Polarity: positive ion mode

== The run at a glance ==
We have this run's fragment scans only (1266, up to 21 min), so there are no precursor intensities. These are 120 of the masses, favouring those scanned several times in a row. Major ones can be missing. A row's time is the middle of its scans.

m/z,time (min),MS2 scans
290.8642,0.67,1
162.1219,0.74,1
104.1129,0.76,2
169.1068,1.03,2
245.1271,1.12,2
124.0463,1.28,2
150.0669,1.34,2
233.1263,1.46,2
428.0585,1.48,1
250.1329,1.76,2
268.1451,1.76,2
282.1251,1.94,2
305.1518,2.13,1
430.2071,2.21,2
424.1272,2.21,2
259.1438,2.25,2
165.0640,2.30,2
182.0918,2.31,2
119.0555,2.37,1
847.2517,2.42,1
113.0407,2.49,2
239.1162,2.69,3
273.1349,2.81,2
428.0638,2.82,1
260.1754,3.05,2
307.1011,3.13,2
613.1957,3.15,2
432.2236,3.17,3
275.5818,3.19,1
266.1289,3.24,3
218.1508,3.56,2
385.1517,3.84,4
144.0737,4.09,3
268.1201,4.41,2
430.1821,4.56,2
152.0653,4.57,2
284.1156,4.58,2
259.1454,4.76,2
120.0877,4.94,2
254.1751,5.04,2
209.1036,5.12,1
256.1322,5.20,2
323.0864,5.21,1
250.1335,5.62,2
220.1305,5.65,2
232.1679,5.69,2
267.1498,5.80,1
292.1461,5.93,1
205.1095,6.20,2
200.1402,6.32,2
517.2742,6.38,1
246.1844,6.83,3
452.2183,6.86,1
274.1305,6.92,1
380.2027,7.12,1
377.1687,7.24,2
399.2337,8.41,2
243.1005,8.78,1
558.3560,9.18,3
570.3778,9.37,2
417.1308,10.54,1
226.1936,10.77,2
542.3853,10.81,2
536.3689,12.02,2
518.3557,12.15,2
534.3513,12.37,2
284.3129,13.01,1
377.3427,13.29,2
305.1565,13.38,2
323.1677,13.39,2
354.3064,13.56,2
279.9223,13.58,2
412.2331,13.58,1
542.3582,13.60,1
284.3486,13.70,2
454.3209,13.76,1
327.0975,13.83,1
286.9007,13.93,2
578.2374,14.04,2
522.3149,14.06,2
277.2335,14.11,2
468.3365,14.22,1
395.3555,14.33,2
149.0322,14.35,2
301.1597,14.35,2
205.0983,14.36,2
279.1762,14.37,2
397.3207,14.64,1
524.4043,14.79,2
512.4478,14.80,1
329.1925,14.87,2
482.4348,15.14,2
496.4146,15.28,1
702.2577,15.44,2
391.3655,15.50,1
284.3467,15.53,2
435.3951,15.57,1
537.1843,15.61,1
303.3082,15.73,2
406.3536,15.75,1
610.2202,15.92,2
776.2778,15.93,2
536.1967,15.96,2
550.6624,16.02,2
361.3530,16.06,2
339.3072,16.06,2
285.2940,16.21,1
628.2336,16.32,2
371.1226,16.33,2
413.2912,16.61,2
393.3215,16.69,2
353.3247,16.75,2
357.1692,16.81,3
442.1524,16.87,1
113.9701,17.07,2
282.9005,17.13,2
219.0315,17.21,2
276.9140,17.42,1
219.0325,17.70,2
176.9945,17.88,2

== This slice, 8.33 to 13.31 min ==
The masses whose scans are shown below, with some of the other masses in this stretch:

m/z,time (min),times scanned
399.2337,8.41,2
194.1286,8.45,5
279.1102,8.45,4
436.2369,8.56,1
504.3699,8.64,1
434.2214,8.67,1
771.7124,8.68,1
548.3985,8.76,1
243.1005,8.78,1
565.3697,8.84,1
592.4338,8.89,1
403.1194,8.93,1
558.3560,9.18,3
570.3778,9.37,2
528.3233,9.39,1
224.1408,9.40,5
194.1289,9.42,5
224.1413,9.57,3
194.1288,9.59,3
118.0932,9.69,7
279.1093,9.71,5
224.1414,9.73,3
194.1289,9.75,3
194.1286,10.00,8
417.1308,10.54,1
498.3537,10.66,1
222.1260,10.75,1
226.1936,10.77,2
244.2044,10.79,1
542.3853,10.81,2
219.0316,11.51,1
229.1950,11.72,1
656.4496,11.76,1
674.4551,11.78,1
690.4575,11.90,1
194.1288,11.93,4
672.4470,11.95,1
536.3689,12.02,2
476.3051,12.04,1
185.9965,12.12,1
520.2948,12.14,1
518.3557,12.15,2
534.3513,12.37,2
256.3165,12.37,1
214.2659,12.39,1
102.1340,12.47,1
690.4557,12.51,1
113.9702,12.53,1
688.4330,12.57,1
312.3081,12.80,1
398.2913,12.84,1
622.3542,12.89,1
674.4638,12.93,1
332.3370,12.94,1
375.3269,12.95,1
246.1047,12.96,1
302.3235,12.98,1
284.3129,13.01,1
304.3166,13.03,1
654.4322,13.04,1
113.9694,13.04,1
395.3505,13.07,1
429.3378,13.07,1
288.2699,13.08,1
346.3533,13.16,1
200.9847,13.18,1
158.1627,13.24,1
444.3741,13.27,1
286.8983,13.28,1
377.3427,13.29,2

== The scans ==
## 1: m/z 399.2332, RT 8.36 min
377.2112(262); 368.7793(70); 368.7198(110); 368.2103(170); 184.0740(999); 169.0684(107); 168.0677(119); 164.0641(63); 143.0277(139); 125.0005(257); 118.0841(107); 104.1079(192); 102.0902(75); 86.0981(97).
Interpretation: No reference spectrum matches. No formula scored well. Low-mass fragments fit 104.1079 C5H14NO+, 86.0981 C5H12N+.

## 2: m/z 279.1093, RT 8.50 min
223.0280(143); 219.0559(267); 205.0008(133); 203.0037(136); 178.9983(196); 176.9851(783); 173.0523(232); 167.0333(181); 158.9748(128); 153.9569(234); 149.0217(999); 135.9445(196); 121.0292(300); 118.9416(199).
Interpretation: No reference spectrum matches. No formula scored well.

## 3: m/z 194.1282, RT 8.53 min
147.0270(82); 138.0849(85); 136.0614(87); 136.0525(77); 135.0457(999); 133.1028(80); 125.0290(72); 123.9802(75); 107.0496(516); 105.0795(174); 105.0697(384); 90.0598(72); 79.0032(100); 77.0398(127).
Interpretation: Best ion formula, uncertain: C10H16N3O+. This spectrum alone may not be enough to confirm it.

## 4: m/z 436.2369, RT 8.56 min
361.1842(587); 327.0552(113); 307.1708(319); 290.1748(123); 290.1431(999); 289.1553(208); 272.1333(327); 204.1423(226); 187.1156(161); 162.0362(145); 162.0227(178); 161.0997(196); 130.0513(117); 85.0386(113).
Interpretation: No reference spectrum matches. No formula scored well. Precursor loses C6H10O4 to 290.1748. Low-mass fragments fit 85.0386 C3H5N2O+.

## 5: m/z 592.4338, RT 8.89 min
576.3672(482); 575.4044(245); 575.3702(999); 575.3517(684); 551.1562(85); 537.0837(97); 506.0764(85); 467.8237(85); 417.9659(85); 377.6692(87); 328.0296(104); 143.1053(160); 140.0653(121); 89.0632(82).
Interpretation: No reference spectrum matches. No formula scored well. Precursor loses NH3 to 575.4044.

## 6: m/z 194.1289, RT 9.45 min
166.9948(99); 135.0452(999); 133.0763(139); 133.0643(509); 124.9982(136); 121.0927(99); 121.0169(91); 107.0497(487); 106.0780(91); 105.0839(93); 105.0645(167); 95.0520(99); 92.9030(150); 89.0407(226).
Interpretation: Best ion formula, uncertain: C10H16N3O+. This spectrum alone may not be enough to confirm it. Some main peaks are unassigned, so the spectrum may be mixed.

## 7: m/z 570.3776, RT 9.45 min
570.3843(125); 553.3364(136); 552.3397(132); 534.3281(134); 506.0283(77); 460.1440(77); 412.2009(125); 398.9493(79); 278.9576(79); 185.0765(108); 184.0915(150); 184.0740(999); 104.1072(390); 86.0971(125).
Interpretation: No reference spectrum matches. No formula scored well. Low-mass fragments fit 104.1072 C5H14NO+, 86.0971 C5H12N+.

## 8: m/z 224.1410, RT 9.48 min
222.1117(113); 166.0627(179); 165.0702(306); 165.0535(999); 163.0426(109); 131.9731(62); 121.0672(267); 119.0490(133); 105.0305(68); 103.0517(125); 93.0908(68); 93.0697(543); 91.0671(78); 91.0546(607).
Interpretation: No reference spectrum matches. Ranked ion formulas (unconfirmed): C11H18N3O2+ 0.20.

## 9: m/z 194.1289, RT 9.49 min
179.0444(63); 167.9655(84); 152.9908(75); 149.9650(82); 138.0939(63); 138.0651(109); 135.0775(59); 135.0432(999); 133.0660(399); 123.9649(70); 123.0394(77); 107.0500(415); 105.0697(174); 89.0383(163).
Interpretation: Best ion formula, uncertain: C10H16N3O+. A better scan would help confirm this. Confidence 0.74.
Chance of each structure for C10H15N3O [M+H]+:
  Guanoxyfen, N=C(N)NCCCOc1ccccc1: 28%
  N-[2-(1H-imidazol-5-yl)ethyl]-3-methylbut-2-enamide, CC(C)=CC(=O)NCCc1cnc[nH]1: 6%
  something else: 66%
Peaks:
  89.0383 = C7H5+
  105.0697 = C8H9+ loss of C2H7N3O
  107.0500 = C7H7O+ loss of C3H9N3
  133.0660 = C9H9O+ loss of CH7N3
  138.0651 = C6H8N3O+ loss of C4H8

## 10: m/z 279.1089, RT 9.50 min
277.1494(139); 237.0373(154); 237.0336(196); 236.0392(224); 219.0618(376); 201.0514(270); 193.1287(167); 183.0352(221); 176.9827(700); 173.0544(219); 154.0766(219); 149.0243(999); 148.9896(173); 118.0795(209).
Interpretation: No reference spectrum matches. No formula scored well.

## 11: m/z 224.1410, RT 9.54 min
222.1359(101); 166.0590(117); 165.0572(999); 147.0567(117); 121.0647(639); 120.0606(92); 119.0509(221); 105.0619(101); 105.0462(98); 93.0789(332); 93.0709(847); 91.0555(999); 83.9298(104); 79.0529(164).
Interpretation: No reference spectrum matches. Ranked ion formulas (unconfirmed): C11H18N3O2+ 0.16. Low-mass fragments fit 93.0709 C7H9+.

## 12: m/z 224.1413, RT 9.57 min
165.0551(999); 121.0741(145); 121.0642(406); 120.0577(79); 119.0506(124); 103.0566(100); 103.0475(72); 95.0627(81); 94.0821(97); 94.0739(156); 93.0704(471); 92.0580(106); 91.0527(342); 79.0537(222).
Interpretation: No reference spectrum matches. Ranked ion formulas (unconfirmed): C11H18N3O2+ 0.24.

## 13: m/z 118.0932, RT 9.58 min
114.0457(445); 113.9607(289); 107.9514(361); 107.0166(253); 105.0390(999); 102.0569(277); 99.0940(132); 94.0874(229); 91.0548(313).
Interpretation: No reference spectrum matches. No formula scored well.

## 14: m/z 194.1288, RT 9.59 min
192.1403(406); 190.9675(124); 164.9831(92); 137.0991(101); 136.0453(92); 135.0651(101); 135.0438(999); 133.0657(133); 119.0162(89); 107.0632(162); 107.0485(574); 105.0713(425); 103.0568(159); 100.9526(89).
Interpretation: The ion is C10H16N3O+. A better scan would help confirm this.

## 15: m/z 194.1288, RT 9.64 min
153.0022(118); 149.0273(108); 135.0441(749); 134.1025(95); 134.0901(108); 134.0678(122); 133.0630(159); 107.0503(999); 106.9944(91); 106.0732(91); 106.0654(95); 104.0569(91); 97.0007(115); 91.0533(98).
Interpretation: The ion is C10H16N3O+. A better scan would help confirm this.

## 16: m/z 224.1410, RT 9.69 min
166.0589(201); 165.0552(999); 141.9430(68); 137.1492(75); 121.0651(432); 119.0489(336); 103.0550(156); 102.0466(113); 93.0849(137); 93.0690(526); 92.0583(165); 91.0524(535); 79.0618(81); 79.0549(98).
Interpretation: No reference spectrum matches. Ranked ion formulas (unconfirmed): C11H18N3O2+ 0.28. Low-mass fragments fit 79.0549 C6H7+.

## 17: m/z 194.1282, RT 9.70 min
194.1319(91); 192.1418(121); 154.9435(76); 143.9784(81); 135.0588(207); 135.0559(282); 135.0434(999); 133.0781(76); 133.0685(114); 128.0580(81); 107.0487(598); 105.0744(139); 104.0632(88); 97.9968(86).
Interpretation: The ion is C10H16N3O+. A better scan would help confirm this.

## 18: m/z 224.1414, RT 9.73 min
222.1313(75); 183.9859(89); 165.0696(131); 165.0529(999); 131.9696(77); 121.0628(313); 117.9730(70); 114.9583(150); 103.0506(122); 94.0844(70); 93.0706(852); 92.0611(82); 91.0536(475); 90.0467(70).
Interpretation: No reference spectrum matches. Ranked ion formulas (unconfirmed): C11H18N3O2+ 0.33. Low-mass fragments fit 93.0706 C7H9+.

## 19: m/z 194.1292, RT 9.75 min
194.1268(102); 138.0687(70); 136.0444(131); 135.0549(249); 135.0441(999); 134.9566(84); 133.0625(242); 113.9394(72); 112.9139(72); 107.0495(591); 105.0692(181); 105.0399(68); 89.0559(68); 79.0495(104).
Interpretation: The ion is C10H16N3O+. A better scan would help confirm this. Confidence 0.95.
Chance of each structure for C10H15N3O [M+H]+:
  Guanoxyfen, N=C(N)NCCCOc1ccccc1: 35%
  N-[2-(1H-imidazol-5-yl)ethyl]-3-methylbut-2-enamide, CC(C)=CC(=O)NCCc1cnc[nH]1: 8%
  something else: 57%
Peaks:
  105.0692 = C8H9+ loss of C2H7N3O
  107.0495 = C7H7O+ loss of C3H9N3
  135.0549 = C7H7N2O+ loss of C3H9N
  194.1268 = C10H16N3O+ precursor

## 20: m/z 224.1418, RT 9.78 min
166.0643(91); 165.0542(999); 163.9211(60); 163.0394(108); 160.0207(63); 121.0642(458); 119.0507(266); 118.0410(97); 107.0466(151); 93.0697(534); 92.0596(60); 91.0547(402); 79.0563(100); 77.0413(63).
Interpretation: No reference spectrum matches. Ranked ion formulas (unconfirmed): C11H18N3O2+ 0.30.

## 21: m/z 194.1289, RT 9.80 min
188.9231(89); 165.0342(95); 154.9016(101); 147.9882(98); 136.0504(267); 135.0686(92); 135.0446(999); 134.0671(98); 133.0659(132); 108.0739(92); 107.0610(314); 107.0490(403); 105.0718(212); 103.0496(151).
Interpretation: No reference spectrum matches. Ranked ion formulas (unconfirmed): C10H16N3O+ 0.18.

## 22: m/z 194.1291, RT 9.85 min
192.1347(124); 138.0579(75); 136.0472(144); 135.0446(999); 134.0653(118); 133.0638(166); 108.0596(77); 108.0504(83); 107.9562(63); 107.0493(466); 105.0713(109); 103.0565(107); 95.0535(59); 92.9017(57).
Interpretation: The ion is C10H16N3O+. A better scan would help confirm this. Some main peaks are unassigned, so the spectrum may be mixed.

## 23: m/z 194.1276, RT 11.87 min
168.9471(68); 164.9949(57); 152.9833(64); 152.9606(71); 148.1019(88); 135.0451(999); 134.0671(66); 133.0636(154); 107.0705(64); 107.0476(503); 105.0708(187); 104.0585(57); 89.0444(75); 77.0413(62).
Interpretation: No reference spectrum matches. No formula scored well.

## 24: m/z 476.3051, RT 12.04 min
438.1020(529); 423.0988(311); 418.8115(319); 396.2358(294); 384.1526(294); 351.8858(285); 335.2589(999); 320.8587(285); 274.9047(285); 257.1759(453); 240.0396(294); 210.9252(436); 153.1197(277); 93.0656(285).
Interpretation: Best ion formula, uncertain: C27H42NO6+. Some main peaks are unassigned, so the spectrum may be mixed.

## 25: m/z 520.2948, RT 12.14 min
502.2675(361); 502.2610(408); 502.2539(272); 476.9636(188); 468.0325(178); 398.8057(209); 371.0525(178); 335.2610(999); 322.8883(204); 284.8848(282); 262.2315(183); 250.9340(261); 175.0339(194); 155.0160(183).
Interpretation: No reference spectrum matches. No formula scored well.

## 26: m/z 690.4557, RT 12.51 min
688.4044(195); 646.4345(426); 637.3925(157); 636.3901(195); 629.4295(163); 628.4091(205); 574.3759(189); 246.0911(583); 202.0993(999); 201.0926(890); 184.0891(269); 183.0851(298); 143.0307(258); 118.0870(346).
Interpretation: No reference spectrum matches. No formula scored well. Low-mass fragments fit 118.0870 C5H12NO2+.

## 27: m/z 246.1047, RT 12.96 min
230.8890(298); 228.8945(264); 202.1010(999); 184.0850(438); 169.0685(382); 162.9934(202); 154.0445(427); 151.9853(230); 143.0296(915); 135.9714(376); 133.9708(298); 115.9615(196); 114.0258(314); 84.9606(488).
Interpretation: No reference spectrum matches. No formula scored well.

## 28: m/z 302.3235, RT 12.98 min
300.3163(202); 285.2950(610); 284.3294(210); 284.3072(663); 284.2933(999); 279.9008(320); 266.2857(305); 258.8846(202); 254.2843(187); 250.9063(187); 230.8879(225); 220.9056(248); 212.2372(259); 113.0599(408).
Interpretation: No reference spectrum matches. No formula scored well. Precursor loses NH3 to 285.2950.

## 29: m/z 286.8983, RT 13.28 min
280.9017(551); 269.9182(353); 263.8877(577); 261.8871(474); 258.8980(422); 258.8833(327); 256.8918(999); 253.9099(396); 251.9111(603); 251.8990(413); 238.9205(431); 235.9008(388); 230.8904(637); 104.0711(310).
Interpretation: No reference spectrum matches. No formula scored well.

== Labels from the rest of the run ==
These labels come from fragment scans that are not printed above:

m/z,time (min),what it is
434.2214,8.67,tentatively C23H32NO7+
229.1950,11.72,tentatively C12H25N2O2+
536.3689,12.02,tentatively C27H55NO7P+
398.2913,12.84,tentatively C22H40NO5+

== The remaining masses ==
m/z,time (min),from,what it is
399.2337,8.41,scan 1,unassigned
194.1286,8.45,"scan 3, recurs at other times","tentatively C10H16N3O+ (perhaps background, or a peak's tail)"
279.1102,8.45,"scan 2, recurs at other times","unassigned (perhaps background, or a peak's tail)"
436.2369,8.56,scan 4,unassigned
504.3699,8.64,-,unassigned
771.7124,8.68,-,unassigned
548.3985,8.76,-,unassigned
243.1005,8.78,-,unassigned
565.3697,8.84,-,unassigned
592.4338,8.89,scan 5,unassigned
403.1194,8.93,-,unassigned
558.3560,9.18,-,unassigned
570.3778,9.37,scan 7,unassigned
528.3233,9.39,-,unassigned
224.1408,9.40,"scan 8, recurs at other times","unassigned (perhaps background, or a peak's tail)"
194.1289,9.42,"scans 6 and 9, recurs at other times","tentatively C10H16N3O+ (the spectrum may be mixed) (perhaps background, or a peak's tail)"
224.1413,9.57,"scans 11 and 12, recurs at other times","unassigned (perhaps background, or a peak's tail)"
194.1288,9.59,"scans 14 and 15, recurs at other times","probably C10H16N3O+ (perhaps background, or a peak's tail)"
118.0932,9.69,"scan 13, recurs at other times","unassigned (perhaps background, or a peak's tail)"
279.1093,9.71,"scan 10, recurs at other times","unassigned (perhaps background, or a peak's tail)"
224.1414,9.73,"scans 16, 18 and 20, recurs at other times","unassigned (perhaps background, or a peak's tail)"
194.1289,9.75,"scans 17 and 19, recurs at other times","probably C10H16N3O+ (perhaps background, or a peak's tail)"
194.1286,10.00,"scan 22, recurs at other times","probably C10H16N3O+ (the spectrum may be mixed) (perhaps background, or a peak's tail)"
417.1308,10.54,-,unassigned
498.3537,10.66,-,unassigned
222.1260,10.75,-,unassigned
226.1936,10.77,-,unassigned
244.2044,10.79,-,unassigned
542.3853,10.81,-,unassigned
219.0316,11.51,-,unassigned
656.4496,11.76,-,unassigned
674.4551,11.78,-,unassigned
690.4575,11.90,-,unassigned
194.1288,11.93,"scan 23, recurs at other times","unassigned (perhaps background, or a peak's tail)"
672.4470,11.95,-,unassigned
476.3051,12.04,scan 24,tentatively C27H42NO6+ (the spectrum may be mixed)
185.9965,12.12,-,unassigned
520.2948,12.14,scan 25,unassigned
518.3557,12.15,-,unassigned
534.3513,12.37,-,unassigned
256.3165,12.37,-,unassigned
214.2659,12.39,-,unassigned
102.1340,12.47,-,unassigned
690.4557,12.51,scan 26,unassigned
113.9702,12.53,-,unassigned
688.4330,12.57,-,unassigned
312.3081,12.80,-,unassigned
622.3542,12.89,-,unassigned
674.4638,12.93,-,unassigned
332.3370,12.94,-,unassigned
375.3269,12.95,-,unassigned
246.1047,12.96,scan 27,unassigned
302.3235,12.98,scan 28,unassigned
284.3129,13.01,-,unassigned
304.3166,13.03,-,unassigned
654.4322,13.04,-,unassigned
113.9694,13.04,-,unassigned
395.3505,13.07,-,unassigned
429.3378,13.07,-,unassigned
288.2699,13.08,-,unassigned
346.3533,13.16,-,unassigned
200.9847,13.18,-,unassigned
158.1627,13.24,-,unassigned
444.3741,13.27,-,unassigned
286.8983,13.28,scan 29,unassigned
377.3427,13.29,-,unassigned